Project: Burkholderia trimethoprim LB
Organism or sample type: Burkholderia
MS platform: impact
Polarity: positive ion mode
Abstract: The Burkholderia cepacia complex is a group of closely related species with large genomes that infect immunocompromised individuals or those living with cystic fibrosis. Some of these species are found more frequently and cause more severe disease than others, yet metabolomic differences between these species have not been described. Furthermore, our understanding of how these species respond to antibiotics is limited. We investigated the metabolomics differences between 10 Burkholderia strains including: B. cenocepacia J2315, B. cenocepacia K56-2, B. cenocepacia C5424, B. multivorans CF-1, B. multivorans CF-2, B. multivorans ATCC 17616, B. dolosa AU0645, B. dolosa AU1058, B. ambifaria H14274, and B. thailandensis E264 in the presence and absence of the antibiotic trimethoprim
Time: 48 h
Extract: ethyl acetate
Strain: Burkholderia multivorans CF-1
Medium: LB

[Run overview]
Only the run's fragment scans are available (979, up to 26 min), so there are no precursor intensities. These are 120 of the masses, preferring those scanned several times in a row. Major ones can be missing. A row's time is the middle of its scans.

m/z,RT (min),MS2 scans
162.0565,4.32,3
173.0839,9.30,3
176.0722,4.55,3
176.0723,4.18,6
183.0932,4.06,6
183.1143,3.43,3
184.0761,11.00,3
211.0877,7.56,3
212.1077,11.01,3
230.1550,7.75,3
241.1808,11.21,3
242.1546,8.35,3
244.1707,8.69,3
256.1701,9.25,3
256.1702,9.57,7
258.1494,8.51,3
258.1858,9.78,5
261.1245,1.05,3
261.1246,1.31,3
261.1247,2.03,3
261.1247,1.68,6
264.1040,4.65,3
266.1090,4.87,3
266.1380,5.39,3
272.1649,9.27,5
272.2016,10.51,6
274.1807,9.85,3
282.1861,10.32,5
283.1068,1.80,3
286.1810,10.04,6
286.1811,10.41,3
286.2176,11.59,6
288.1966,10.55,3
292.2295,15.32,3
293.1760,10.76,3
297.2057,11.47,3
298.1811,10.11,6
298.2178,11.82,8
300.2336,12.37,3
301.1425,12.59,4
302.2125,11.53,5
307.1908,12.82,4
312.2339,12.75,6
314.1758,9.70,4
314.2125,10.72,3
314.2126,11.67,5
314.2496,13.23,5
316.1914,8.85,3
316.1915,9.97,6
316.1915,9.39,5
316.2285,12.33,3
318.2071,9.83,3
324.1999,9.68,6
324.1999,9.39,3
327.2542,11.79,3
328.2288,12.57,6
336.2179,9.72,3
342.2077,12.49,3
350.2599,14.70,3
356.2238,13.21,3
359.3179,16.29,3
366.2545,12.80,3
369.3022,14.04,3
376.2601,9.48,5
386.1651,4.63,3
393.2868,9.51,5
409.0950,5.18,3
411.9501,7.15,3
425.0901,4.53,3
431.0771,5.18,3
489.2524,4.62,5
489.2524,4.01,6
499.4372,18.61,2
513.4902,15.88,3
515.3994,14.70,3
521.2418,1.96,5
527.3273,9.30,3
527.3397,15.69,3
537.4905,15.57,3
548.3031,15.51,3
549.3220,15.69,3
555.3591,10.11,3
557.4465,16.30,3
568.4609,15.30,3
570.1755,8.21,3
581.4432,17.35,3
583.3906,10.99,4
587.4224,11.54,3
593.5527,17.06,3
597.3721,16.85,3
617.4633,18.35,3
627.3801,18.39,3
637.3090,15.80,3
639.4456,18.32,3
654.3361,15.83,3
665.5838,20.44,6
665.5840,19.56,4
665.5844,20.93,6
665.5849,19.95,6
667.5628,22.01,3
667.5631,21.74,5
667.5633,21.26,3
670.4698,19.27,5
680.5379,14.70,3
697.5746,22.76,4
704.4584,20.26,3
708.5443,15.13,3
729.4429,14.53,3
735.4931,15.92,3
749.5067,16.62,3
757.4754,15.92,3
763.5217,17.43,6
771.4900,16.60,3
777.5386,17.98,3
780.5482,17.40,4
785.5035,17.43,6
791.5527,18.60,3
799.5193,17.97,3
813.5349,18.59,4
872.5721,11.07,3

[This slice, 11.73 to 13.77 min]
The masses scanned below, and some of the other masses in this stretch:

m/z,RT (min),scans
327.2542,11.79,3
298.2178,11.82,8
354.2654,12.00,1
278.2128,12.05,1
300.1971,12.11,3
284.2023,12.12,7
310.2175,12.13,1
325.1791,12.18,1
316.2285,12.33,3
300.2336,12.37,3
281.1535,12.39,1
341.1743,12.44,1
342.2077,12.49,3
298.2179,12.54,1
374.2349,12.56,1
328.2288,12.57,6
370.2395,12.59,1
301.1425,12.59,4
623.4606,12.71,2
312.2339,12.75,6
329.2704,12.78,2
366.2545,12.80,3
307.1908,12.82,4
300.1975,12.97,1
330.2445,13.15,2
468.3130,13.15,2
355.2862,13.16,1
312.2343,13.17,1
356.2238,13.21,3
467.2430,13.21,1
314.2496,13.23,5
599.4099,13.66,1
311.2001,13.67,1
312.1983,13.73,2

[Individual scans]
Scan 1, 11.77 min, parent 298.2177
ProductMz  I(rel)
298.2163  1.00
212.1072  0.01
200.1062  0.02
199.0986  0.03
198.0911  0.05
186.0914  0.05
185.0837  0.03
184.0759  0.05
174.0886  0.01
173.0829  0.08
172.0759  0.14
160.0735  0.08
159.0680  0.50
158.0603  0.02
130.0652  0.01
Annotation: Level 3: C20H27NO | [M+H]+ | CCCCCCCCC=CCc1cc(=O)c2ccccc2[nH]1 or isomer Chain isomers are possible.
Annotated peaks: 298.2163 C20H28NO+ precursor; 200.1062 C13H14NO+; 198.0911 C13H12NO+; 186.0914 C12H12NO+; 184.0759 C12H10NO+; 172.0759 C11H10NO+; 158.0603 C10H8NO+; 130.0652 C9H8N+

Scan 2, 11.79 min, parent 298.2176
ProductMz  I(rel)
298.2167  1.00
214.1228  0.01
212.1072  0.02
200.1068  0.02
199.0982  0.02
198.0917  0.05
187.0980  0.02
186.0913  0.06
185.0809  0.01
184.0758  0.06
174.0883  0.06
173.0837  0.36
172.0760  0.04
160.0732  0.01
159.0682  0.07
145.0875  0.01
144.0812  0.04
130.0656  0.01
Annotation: Likely formula C20H27NO ([M+H]+, ion C20H28NO+). Confidence 0.97. Likely class: Quinolines and derivatives.
Annotated peaks: 298.2167 C20H28NO+ precursor; 212.1072 C14H14NO+; 200.1068 C13H14NO+; 198.0917 C13H12NO+; 186.0913 C12H12NO+; 184.0758 C12H10NO+; 172.0760 C11H10NO+; 144.0812 C10H10N+
Possible structures for C20H27NO [M+H]+ (probability): 2-dec-2-enyl-3-methyl-1H-quinolin-4-one, CCCCCCCC=CCc1[nH]c2ccccc2c(=O)c1C (in silico): 0.08; 3-ethyl-2-non-2-enyl-1H-quinolin-4-one, CCCCCCC=CCc1[nH]c2ccccc2c(=O)c1CC: 0.07; 1,3-dimethyl-2-[(E)-non-2-enyl]quinolin-4-one, CCCCCCC=CCc1c(C)c(=O)c2ccccc2n1C: 0.04; something else: 0.81

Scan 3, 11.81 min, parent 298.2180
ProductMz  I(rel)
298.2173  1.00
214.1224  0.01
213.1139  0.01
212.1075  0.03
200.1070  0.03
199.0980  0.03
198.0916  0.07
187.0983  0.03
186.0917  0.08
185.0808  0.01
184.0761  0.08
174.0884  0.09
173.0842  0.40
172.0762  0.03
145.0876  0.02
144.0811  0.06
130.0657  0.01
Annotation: Likely formula C20H27NO ([M+H]+, ion C20H28NO+). Confidence 0.97. Likely class: Quinolines and derivatives.
Annotated peaks: 298.2173 C20H28NO+ precursor; 212.1075 C14H14NO+; 200.1070 C13H14NO+; 198.0916 C13H12NO+; 186.0917 C12H12NO+; 184.0761 C12H10NO+; 172.0762 C11H10NO+; 144.0811 C10H10N+
Possible structures for C20H27NO [M+H]+ (probability): 2-dec-2-enyl-3-methyl-1H-quinolin-4-one, CCCCCCCC=CCc1[nH]c2ccccc2c(=O)c1C (in silico): 0.08; 3-ethyl-2-non-2-enyl-1H-quinolin-4-one, CCCCCCC=CCc1[nH]c2ccccc2c(=O)c1CC: 0.07; 1,3-dimethyl-2-[(E)-non-2-enyl]quinolin-4-one, CCCCCCC=CCc1c(C)c(=O)c2ccccc2n1C: 0.04; something else: 0.81

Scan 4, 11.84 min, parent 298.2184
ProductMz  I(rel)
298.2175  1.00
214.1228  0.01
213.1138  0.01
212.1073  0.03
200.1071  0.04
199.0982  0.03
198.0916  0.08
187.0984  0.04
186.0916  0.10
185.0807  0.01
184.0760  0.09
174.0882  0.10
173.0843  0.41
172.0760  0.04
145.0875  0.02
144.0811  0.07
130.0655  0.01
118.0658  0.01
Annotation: Likely formula C20H27NO ([M+H]+, ion C20H28NO+). Confidence 0.97. Likely class: Quinolines and derivatives.
Annotated peaks: 298.2175 C20H28NO+ precursor; 212.1073 C14H14NO+; 200.1071 C13H14NO+; 198.0916 C13H12NO+; 186.0916 C12H12NO+; 184.0760 C12H10NO+; 172.0760 C11H10NO+; 144.0811 C10H10N+
Possible structures for C20H27NO [M+H]+ (probability): 2-dec-2-enyl-3-methyl-1H-quinolin-4-one, CCCCCCCC=CCc1[nH]c2ccccc2c(=O)c1C (in silico): 0.08; 3-ethyl-2-non-2-enyl-1H-quinolin-4-one, CCCCCCC=CCc1[nH]c2ccccc2c(=O)c1CC: 0.07; 1,3-dimethyl-2-[(E)-non-2-enyl]quinolin-4-one, CCCCCCC=CCc1c(C)c(=O)c2ccccc2n1C: 0.04; something else: 0.81

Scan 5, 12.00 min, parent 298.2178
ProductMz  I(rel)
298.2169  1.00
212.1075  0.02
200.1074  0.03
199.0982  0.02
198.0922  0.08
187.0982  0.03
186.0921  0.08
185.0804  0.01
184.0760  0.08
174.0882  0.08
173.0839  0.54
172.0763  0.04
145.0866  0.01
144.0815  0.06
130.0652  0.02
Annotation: Likely formula C20H27NO ([M+H]+, ion C20H28NO+). Confidence 0.97. Likely class: Quinolines and derivatives.
Annotated peaks: 298.2169 C20H28NO+ precursor; 212.1075 C14H14NO+; 200.1074 C13H14NO+; 198.0922 C13H12NO+; 186.0921 C12H12NO+; 184.0760 C12H10NO+; 172.0763 C11H10NO+; 144.0815 C10H10N+
Possible structures for C20H27NO [M+H]+ (probability): 2-dec-2-enyl-3-methyl-1H-quinolin-4-one, CCCCCCCC=CCc1[nH]c2ccccc2c(=O)c1C (in silico): 0.08; 3-ethyl-2-non-2-enyl-1H-quinolin-4-one, CCCCCCC=CCc1[nH]c2ccccc2c(=O)c1CC: 0.07; 1,3-dimethyl-2-[(E)-non-2-enyl]quinolin-4-one, CCCCCCC=CCc1c(C)c(=O)c2ccccc2n1C: 0.04; something else: 0.81

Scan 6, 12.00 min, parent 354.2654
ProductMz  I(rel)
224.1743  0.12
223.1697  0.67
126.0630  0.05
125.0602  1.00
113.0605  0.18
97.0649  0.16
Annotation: The ion is C20H36NO4+. Confidence 0.91.
Annotated peaks: 223.1697 C14H23O2+; 125.0602 C7H9O2+; 113.0605 C6H9O2+; 97.0649 C6H9O+

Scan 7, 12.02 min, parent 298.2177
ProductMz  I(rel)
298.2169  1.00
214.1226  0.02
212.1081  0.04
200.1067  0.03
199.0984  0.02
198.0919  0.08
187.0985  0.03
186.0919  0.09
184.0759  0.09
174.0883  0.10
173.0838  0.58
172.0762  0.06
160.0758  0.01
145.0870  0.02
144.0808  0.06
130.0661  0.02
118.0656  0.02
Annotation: Likely formula C20H27NO ([M+H]+, ion C20H28NO+). Confidence 0.97. Likely class: Quinolines and derivatives.
Annotated peaks: 298.2169 C20H28NO+ precursor; 212.1081 C14H14NO+; 200.1067 C13H14NO+; 198.0919 C13H12NO+; 186.0919 C12H12NO+; 184.0759 C12H10NO+; 172.0762 C11H10NO+; 144.0808 C10H10N+
Possible structures for C20H27NO [M+H]+ (probability): 2-dec-2-enyl-3-methyl-1H-quinolin-4-one, CCCCCCCC=CCc1[nH]c2ccccc2c(=O)c1C (in silico): 0.08; 3-ethyl-2-non-2-enyl-1H-quinolin-4-one, CCCCCCC=CCc1[nH]c2ccccc2c(=O)c1CC: 0.07; 1,3-dimethyl-2-[(E)-non-2-enyl]quinolin-4-one, CCCCCCC=CCc1c(C)c(=O)c2ccccc2n1C: 0.04; something else: 0.81

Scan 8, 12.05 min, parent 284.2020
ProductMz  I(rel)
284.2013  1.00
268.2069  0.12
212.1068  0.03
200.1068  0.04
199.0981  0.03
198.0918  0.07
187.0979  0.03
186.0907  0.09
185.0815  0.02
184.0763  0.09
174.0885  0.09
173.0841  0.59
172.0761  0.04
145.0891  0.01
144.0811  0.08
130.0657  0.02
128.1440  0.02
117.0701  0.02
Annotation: Tentatively 3-methyl-2-[(E)-non-2-enyl]-1H-quinolin-4-one, CCCCCCC=CCc1[nH]c2ccccc2c(=O)c1C (C19H25NO, [M+H]+). Confidence 0.61. Likely class: Quinolines and derivatives.
Annotated peaks: 284.2013 C19H26NO+ precursor; 212.1068 C14H14NO+; 200.1068 C13H14NO+; 198.0918 C13H12NO+; 186.0907 C12H12NO+; 184.0763 C12H10NO+; 172.0761 C11H10NO+; 144.0811 C10H10N+
Possible structures for C19H25NO [M+H]+ (probability): 3-methyl-2-[(E)-non-2-enyl]-1H-quinolin-4-one, CCCCCCC=CCc1[nH]c2ccccc2c(=O)c1C: 0.61; 2-methyl-3-[(Z)-non-2-enyl]-1H-quinolin-4-one, CCCCCCC=CCc1c(C)[nH]c2ccccc2c1=O: 0.06; something else: 0.33

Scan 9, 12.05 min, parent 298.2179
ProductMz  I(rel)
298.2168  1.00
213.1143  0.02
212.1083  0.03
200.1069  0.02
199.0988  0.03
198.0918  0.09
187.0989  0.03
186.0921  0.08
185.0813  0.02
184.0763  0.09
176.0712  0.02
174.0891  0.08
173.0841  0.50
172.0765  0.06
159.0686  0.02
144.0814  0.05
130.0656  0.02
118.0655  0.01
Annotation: Likely formula C20H27NO ([M+H]+, ion C20H28NO+). Confidence 0.97. Likely class: Quinolines and derivatives.
Annotated peaks: 298.2168 C20H28NO+ precursor; 212.1083 C14H14NO+; 200.1069 C13H14NO+; 198.0918 C13H12NO+; 186.0921 C12H12NO+; 184.0763 C12H10NO+; 172.0765 C11H10NO+; 144.0814 C10H10N+
Possible structures for C20H27NO [M+H]+ (probability): 2-dec-2-enyl-3-methyl-1H-quinolin-4-one, CCCCCCCC=CCc1[nH]c2ccccc2c(=O)c1C (in silico): 0.08; 3-ethyl-2-non-2-enyl-1H-quinolin-4-one, CCCCCCC=CCc1[nH]c2ccccc2c(=O)c1CC: 0.07; 1,3-dimethyl-2-[(E)-non-2-enyl]quinolin-4-one, CCCCCCC=CCc1c(C)c(=O)c2ccccc2n1C: 0.04; something else: 0.81

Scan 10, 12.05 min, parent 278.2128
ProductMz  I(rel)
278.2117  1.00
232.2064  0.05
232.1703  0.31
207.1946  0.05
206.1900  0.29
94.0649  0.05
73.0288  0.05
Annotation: Likely formula C17H27NO2 ([M+H]+, ion C17H28NO2+). Confidence 0.99.
Annotated peaks: 278.2117 C17H28NO2+ precursor; 232.2064 C16H26N+; 232.1703 C15H22NO+; 206.1900 C14H24N+; 94.0649 C6H8N+; 73.0288 C3H5O2+

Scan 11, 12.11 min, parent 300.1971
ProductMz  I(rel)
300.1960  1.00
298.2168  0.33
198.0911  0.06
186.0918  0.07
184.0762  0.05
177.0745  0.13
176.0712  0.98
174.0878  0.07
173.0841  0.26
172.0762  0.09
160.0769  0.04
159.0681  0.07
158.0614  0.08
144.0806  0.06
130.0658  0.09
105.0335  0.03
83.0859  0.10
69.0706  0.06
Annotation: Likely formula C19H25NO2 ([M+H]+, ion C19H26NO2+). Confidence 0.98. Likely class: Quinolines and derivatives.
Annotated peaks: 300.1960 C19H26NO2+ precursor; 198.0911 C13H12NO+; 186.0918 C12H12NO+; 184.0762 C12H10NO+; 176.0712 C10H10NO2+; 172.0762 C11H10NO+; 160.0769 C10H10NO+; 158.0614 C10H8NO+; 144.0806 C10H10N+; 130.0658 C9H8N+; 83.0859 C6H11+; 69.0706 C5H9+
Possible structures for C19H25NO2 [M+H]+ (probability): 1-hydroxy-3-methyl-2-[(E)-non-2-enyl]quinolin-4-one, CCCCCCC=CCc1c(C)c(=O)c2ccccc2n1O: 0.48; something else: 0.52

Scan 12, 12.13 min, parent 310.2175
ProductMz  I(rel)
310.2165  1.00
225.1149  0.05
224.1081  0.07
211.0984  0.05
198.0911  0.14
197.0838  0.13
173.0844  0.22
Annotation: Likely formula C21H27NO ([M+H]+, ion C21H28NO+). Confidence 0.78.
Annotated peaks: 310.2165 C21H28NO+ precursor; 224.1081 C15H14NO+; 198.0911 C13H12NO+
Possible structures for C21H27NO [M+H]+ (probability): CCCCCCC=CC=CCc1[nH]c2ccccc2c(=O)c1C (in silico): 0.10; CCCCCCCC=CC=Cc1cc(=O)c2ccccc2n1C (in silico): 0.07; something else: 0.83

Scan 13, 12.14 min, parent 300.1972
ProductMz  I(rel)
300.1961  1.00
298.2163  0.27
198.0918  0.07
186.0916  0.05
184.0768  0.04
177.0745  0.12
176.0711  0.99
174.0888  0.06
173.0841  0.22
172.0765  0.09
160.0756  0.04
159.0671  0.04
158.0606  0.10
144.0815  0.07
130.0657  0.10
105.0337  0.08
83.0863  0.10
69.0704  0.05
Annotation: Likely formula C19H25NO2 ([M+H]+, ion C19H26NO2+). Confidence 0.98. Likely class: Quinolines and derivatives.
Annotated peaks: 300.1961 C19H26NO2+ precursor; 198.0918 C13H12NO+; 186.0916 C12H12NO+; 184.0768 C12H10NO+; 176.0711 C10H10NO2+; 172.0765 C11H10NO+; 158.0606 C10H8NO+; 144.0815 C10H10N+; 130.0657 C9H8N+; 105.0337 C7H5O+; 83.0863 C6H11+; 69.0704 C5H9+
Possible structures for C19H25NO2 [M+H]+ (probability): 1-hydroxy-3-methyl-2-[(E)-non-2-enyl]quinolin-4-one, CCCCCCC=CCc1c(C)c(=O)c2ccccc2n1O: 0.48; something else: 0.52

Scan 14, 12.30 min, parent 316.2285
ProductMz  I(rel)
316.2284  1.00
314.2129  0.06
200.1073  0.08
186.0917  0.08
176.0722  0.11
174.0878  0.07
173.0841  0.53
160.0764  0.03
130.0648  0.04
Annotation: Likely formula C20H29NO2 ([M+H]+, ion C20H30NO2+). Confidence 0.98. Likely class: Quinolines and derivatives.
Annotated peaks: 316.2284 C20H30NO2+ precursor; 200.1073 C13H14NO+; 186.0917 C12H12NO+; 176.0722 C10H10NO2+; 160.0764 C10H10NO+; 130.0648 C9H8N+
Possible structures for C20H29NO2 [M+H]+ (probability): 2-decyl-1-hydroxy-3-methylquinolin-4-one, CCCCCCCCCCc1c(C)c(=O)c2ccccc2n1O: 0.25; 3-decyl-1-hydroxy-2-methylquinolin-4-one, CCCCCCCCCCc1c(C)n(O)c2ccccc2c1=O: 0.07; 1-methoxy-3-methyl-2-nonylquinolin-4-one, CCCCCCCCCc1c(C)c(=O)c2ccccc2n1OC: 0.06; something else: 0.62

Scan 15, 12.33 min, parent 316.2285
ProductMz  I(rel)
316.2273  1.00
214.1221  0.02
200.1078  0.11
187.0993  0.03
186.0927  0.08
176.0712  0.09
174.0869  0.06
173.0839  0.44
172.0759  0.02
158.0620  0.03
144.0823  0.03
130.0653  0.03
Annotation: Likely formula C20H29NO2 ([M+H]+, ion C20H30NO2+). Confidence 0.99. Likely class: Quinolines and derivatives.
Annotated peaks: 316.2273 C20H30NO2+ precursor; 200.1078 C13H14NO+; 186.0927 C12H12NO+; 176.0712 C10H10NO2+; 172.0759 C11H10NO+; 158.0620 C10H8NO+; 144.0823 C10H10N+; 130.0653 C9H8N+
Possible structures for C20H29NO2 [M+H]+ (probability): 2-decyl-1-hydroxy-3-methylquinolin-4-one, CCCCCCCCCCc1c(C)c(=O)c2ccccc2n1O: 0.25; 3-decyl-1-hydroxy-2-methylquinolin-4-one, CCCCCCCCCCc1c(C)n(O)c2ccccc2c1=O: 0.07; 1-methoxy-3-methyl-2-nonylquinolin-4-one, CCCCCCCCCc1c(C)c(=O)c2ccccc2n1OC: 0.06; something else: 0.62

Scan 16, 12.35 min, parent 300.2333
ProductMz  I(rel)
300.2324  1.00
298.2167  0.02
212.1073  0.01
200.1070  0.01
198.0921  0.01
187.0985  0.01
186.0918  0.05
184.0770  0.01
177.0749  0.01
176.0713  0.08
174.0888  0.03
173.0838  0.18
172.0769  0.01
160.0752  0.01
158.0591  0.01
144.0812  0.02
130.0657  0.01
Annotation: Likely formula C20H29NO ([M+H]+, ion C20H30NO+). Confidence 0.99. Likely class: Quinolines and derivatives.
Annotated peaks: 300.2324 C20H30NO+ precursor; 200.1070 C13H14NO+; 186.0918 C12H12NO+; 172.0769 C11H10NO+; 160.0752 C10H10NO+; 144.0812 C10H10N+; 130.0657 C9H8N+
Possible structures for C20H29NO [M+H]+ (probability): 2-decyl-3-methyl-1H-quinolin-4-one, CCCCCCCCCCc1[nH]c2ccccc2c(=O)c1C (in silico): 0.19; 2-Undecyl-4(1H)-quinolinone, CCCCCCCCCCCc1cc(=O)c2ccccc2[nH]1: 0.04; CCCCCCCCCCc1cc(OC)c2ccccc2n1: 0.04; 2-(6,7-dimethyloctyl)-3-methyl-1H-quinolin-4-one, Cc1c(CCCCCC(C)C(C)C)[nH]c2ccccc2c1=O: 0.04; 1-methyl-2-n-decylquinolin-4(1h)-one, CCCCCCCCCCc1cc(=O)c2ccccc2n1C: 0.03; something else: 0.66

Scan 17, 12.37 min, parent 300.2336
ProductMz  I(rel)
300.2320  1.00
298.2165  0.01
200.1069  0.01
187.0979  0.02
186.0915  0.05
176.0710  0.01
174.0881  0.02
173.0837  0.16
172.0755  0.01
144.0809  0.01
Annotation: Likely formula C20H29NO ([M+H]+, ion C20H30NO+). Confidence 0.98. Likely class: Quinolines and derivatives.
Annotated peaks: 300.2320 C20H30NO+ precursor; 200.1069 C13H14NO+; 186.0915 C12H12NO+; 144.0809 C10H10N+
Possible structures for C20H29NO [M+H]+ (probability): 2-decyl-3-methyl-1H-quinolin-4-one, CCCCCCCCCCc1[nH]c2ccccc2c(=O)c1C (in silico): 0.19; 2-Undecyl-4(1H)-quinolinone, CCCCCCCCCCCc1cc(=O)c2ccccc2[nH]1: 0.04; CCCCCCCCCCc1cc(OC)c2ccccc2n1: 0.04; 2-(6,7-dimethyloctyl)-3-methyl-1H-quinolin-4-one, Cc1c(CCCCCC(C)C(C)C)[nH]c2ccccc2c1=O: 0.04; 1-methyl-2-n-decylquinolin-4(1h)-one, CCCCCCCCCCc1cc(=O)c2ccccc2n1C: 0.03; something else: 0.66

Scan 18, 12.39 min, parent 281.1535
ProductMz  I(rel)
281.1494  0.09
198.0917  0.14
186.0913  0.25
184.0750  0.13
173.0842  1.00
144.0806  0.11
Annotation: Tentative formulas, best first: C14H22ClN4+, score 0.11.

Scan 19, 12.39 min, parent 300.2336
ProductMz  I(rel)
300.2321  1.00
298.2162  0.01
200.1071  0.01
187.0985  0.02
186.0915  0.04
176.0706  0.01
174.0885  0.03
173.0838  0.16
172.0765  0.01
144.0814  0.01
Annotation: Likely formula C20H29NO ([M+H]+, ion C20H30NO+). Confidence 0.98. Likely class: Quinolines and derivatives.
Annotated peaks: 300.2321 C20H30NO+ precursor; 200.1071 C13H14NO+; 186.0915 C12H12NO+; 144.0814 C10H10N+
Possible structures for C20H29NO [M+H]+ (probability): 2-decyl-3-methyl-1H-quinolin-4-one, CCCCCCCCCCc1[nH]c2ccccc2c(=O)c1C (in silico): 0.19; 2-Undecyl-4(1H)-quinolinone, CCCCCCCCCCCc1cc(=O)c2ccccc2[nH]1: 0.04; CCCCCCCCCCc1cc(OC)c2ccccc2n1: 0.04; 2-(6,7-dimethyloctyl)-3-methyl-1H-quinolin-4-one, Cc1c(CCCCCC(C)C(C)C)[nH]c2ccccc2c1=O: 0.04; 1-methyl-2-n-decylquinolin-4(1h)-one, CCCCCCCCCCc1cc(=O)c2ccccc2n1C: 0.03; something else: 0.66

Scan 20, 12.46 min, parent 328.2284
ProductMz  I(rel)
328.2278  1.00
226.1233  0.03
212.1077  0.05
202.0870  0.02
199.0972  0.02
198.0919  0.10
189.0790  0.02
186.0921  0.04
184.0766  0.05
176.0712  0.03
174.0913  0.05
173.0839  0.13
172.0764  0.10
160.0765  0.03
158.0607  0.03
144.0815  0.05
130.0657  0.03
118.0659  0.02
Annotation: Tentative formulas, best first: C21H30NO2+, score 0.89. If right, neutral C21H29NO2, [M+H]+. Assuming C21H30NO2+: assigned product ions: 226.1233 C15H16NO+, 212.1077 C14H14NO+, 202.0870 C12H12NO2+, 198.0919 C13H12NO+, 186.0921 C12H12NO+, 184.0766 C12H10NO+, 176.0712 C10H10NO2+, 174.0913 C11H12NO+, 172.0764 C11H10NO+, 160.0765 C10H10NO+, 158.0607 C10H8NO+, 144.0815 C10H10N+, 130.0657 C9H8N+, 118.0659 C8H8N+.

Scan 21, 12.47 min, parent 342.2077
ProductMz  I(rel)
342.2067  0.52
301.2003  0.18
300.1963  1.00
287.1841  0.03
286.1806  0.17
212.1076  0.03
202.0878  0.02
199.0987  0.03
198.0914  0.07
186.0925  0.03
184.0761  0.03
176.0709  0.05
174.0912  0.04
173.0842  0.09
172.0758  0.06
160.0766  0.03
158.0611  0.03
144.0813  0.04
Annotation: The ion is C21H28NO3+. Confidence 0.94. Likely class: Quinolines and derivatives.
Annotated peaks: 342.2067 C21H28NO3+ precursor; 300.1963 C19H26NO2+; 286.1806 C18H24NO2+; 198.0914 C13H12NO+; 176.0709 C10H10NO2+; 174.0912 C11H12NO+; 172.0758 C11H10NO+

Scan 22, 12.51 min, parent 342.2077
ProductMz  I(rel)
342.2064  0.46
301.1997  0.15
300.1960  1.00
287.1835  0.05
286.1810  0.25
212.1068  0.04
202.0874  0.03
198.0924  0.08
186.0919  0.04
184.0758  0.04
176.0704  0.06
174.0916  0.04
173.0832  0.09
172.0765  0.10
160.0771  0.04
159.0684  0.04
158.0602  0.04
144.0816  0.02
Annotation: The ion is C21H28NO3+. Confidence 0.98.
Annotated peaks: 342.2064 C21H28NO3+ precursor; 300.1960 C19H26NO2+; 286.1810 C18H24NO2+; 212.1068 C14H14NO+; 198.0924 C13H12NO+; 186.0919 C12H12NO+; 176.0704 C10H10NO2+; 174.0916 C11H12NO+; 172.0765 C11H10NO+

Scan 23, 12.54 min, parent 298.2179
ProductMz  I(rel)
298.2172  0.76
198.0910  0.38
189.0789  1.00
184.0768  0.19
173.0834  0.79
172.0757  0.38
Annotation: Likely formula C20H27NO ([M+H]+, ion C20H28NO+). Confidence 0.84. Likely class: Quinolines and derivatives.
Annotated peaks: 298.2172 C20H28NO+ precursor; 198.0910 C13H12NO+; 184.0768 C12H10NO+; 172.0757 C11H10NO+
Possible structures for C20H27NO [M+H]+ (probability): 3-ethyl-2-non-1-enyl-1H-quinolin-4-one, CCCCCCCC=Cc1[nH]c2ccccc2c(=O)c1CC: 0.10; 2-[(E)-dec-1-enyl]-1-methylquinolin-4-one, CCCCCCCCC=Cc1cc(=O)c2ccccc2n1C: 0.07; 2-dec-2-enyl-3-methyl-1H-quinolin-4-one, CCCCCCCC=CCc1[nH]c2ccccc2c(=O)c1C (in silico): 0.05; something else: 0.78

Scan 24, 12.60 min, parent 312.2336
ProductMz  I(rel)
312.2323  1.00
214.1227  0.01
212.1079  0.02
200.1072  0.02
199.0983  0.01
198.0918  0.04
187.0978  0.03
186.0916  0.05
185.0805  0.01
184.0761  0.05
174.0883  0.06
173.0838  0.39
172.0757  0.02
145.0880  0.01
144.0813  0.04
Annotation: [M+H]+ of C21H29NO; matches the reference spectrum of CCCCCCCCC=CCc1[nH]c2ccccc2c(=O)c1C. Chain isomers are possible.
Annotated peaks: 312.2323 C21H30NO+ precursor; 214.1227 C14H16NO+; 212.1079 C14H14NO+; 200.1072 C13H14NO+; 198.0918 C13H12NO+; 186.0916 C12H12NO+; 184.0761 C12H10NO+; 172.0757 C11H10NO+; 144.0813 C10H10N+

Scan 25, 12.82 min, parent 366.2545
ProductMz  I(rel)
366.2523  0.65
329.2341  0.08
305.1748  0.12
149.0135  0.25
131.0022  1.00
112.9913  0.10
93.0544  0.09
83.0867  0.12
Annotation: Low-mass fragments fit 93.0544 C3H9O3+, 83.0867 C6H11+.

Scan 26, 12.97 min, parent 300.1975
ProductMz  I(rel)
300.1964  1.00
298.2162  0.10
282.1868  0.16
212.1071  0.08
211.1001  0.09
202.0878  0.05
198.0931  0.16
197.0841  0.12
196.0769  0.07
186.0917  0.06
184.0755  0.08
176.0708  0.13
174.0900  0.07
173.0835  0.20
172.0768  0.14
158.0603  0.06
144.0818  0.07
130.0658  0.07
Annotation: C19H25NO2, [M+H]+: CCCCCCC=CCc1c(C)c(O)c2ccccc2[n+]1[O-] or an isomer (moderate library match).
Annotated peaks: 300.1964 C19H26NO2+ precursor; 282.1868 C19H24NO+; 212.1071 C14H14NO+; 202.0878 C12H12NO2+; 198.0931 C13H12NO+; 186.0917 C12H12NO+; 184.0755 C12H10NO+; 176.0708 C10H10NO2+; 172.0768 C11H10NO+; 158.0603 C10H8NO+; 144.0818 C10H10N+; 130.0658 C9H8N+

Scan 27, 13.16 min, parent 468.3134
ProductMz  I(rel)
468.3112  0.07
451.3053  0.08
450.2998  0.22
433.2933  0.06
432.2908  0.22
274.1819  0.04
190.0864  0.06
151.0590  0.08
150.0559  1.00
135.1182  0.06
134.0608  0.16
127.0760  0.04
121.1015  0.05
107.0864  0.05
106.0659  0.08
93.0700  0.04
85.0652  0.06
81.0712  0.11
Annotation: Likely formula C29H41NO4 ([M+H]+, ion C29H42NO4+). Confidence 0.91. Likely class: Prenol lipids.
Annotated peaks: 468.3112 C29H42NO4+ precursor; 450.2998 C29H40NO3+; 432.2908 C29H38NO2+; 190.0864 C11H12NO2+; 150.0559 C8H8NO2+; 135.1182 C10H15+; 134.0608 C8H8NO+; 121.1015 C9H13+; 107.0864 C8H11+; 106.0659 C7H8N+; 93.0700 C7H9+; 85.0652 C5H9O+; 81.0712 C6H9+
Possible structures for C29H41NO4 [M+H]+ (probability): Xanthomonic acid, CC(=CCCC(C)=CCc1cc(C(=O)O)ccc1N)CCC=C(C)CCC=C(C)CCC(=O)O: 0.48; something else: 0.52

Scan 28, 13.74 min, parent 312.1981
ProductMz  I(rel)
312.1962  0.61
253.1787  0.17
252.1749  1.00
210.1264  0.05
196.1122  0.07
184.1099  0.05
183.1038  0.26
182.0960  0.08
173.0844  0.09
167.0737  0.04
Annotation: The ion is C20H26NO2+. Confidence 0.96.
Annotated peaks: 312.1962 C20H26NO2+ precursor; 252.1749 C18H22N+; 210.1264 C15H16N+; 196.1122 C14H14N+; 182.0960 C13H12N+

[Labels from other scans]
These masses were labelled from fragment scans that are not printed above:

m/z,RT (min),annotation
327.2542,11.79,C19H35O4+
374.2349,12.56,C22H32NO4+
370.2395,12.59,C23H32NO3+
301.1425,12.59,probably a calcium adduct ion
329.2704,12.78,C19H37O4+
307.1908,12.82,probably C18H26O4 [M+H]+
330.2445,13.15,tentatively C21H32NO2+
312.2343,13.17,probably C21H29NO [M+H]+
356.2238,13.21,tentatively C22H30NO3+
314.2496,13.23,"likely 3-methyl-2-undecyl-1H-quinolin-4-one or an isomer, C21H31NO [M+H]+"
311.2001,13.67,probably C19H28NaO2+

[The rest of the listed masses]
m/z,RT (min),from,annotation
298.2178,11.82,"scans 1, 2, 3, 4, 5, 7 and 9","tentatively CCCCCCCCC=CCc1cc(=O)c2ccccc2[nH]1 or an isomer, C20H27NO [M+H]+"
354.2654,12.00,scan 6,C20H36NO4+
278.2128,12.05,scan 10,probably C17H27NO2 [M+H]+
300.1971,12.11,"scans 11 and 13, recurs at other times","probably C19H25NO2 [M+H]+ (perhaps background, or a peak's tail)"
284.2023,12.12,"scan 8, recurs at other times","tentatively 3-methyl-2-[(E)-non-2-enyl]-1H-quinolin-4-one, C19H25NO [M+H]+ (perhaps background, or a peak's tail)"
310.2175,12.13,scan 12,probably C21H27NO [M+H]+
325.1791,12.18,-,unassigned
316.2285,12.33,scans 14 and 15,probably C20H29NO2 [M+H]+
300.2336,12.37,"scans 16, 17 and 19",probably C20H29NO [M+H]+
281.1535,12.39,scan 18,unassigned
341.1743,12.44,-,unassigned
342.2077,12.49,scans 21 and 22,C21H28NO3+
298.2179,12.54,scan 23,probably C20H27NO [M+H]+
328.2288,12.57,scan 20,unassigned
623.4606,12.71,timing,probably [2M+H]+ of the molecule that gives 312.2339 (putatively CCCCCCCCC=CCc1[nH]c2ccccc2c(=O)c1C or an isomer)
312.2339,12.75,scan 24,"putatively CCCCCCCCC=CCc1[nH]c2ccccc2c(=O)c1C or an isomer, C21H29NO [M+H]+"
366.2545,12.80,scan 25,unassigned
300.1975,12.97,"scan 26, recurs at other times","tentatively CCCCCCC=CCc1c(C)c(O)c2ccccc2[n+]1[O-] or an isomer, C19H25NO2 [M+H]+ (perhaps background, or a peak's tail)"
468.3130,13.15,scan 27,probably C29H41NO4 [M+H]+
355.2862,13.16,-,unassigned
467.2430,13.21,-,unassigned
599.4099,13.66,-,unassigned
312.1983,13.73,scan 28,C20H26NO2+

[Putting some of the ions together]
- At 12.75 min, 2 masses probably come from one molecule, putatively CCCCCCCCC=CCc1[nH]c2ccccc2c(=O)c1C or an isomer (C21H29NO): 312.2339 [M+H]+ and 623.4606 [2M+H]+.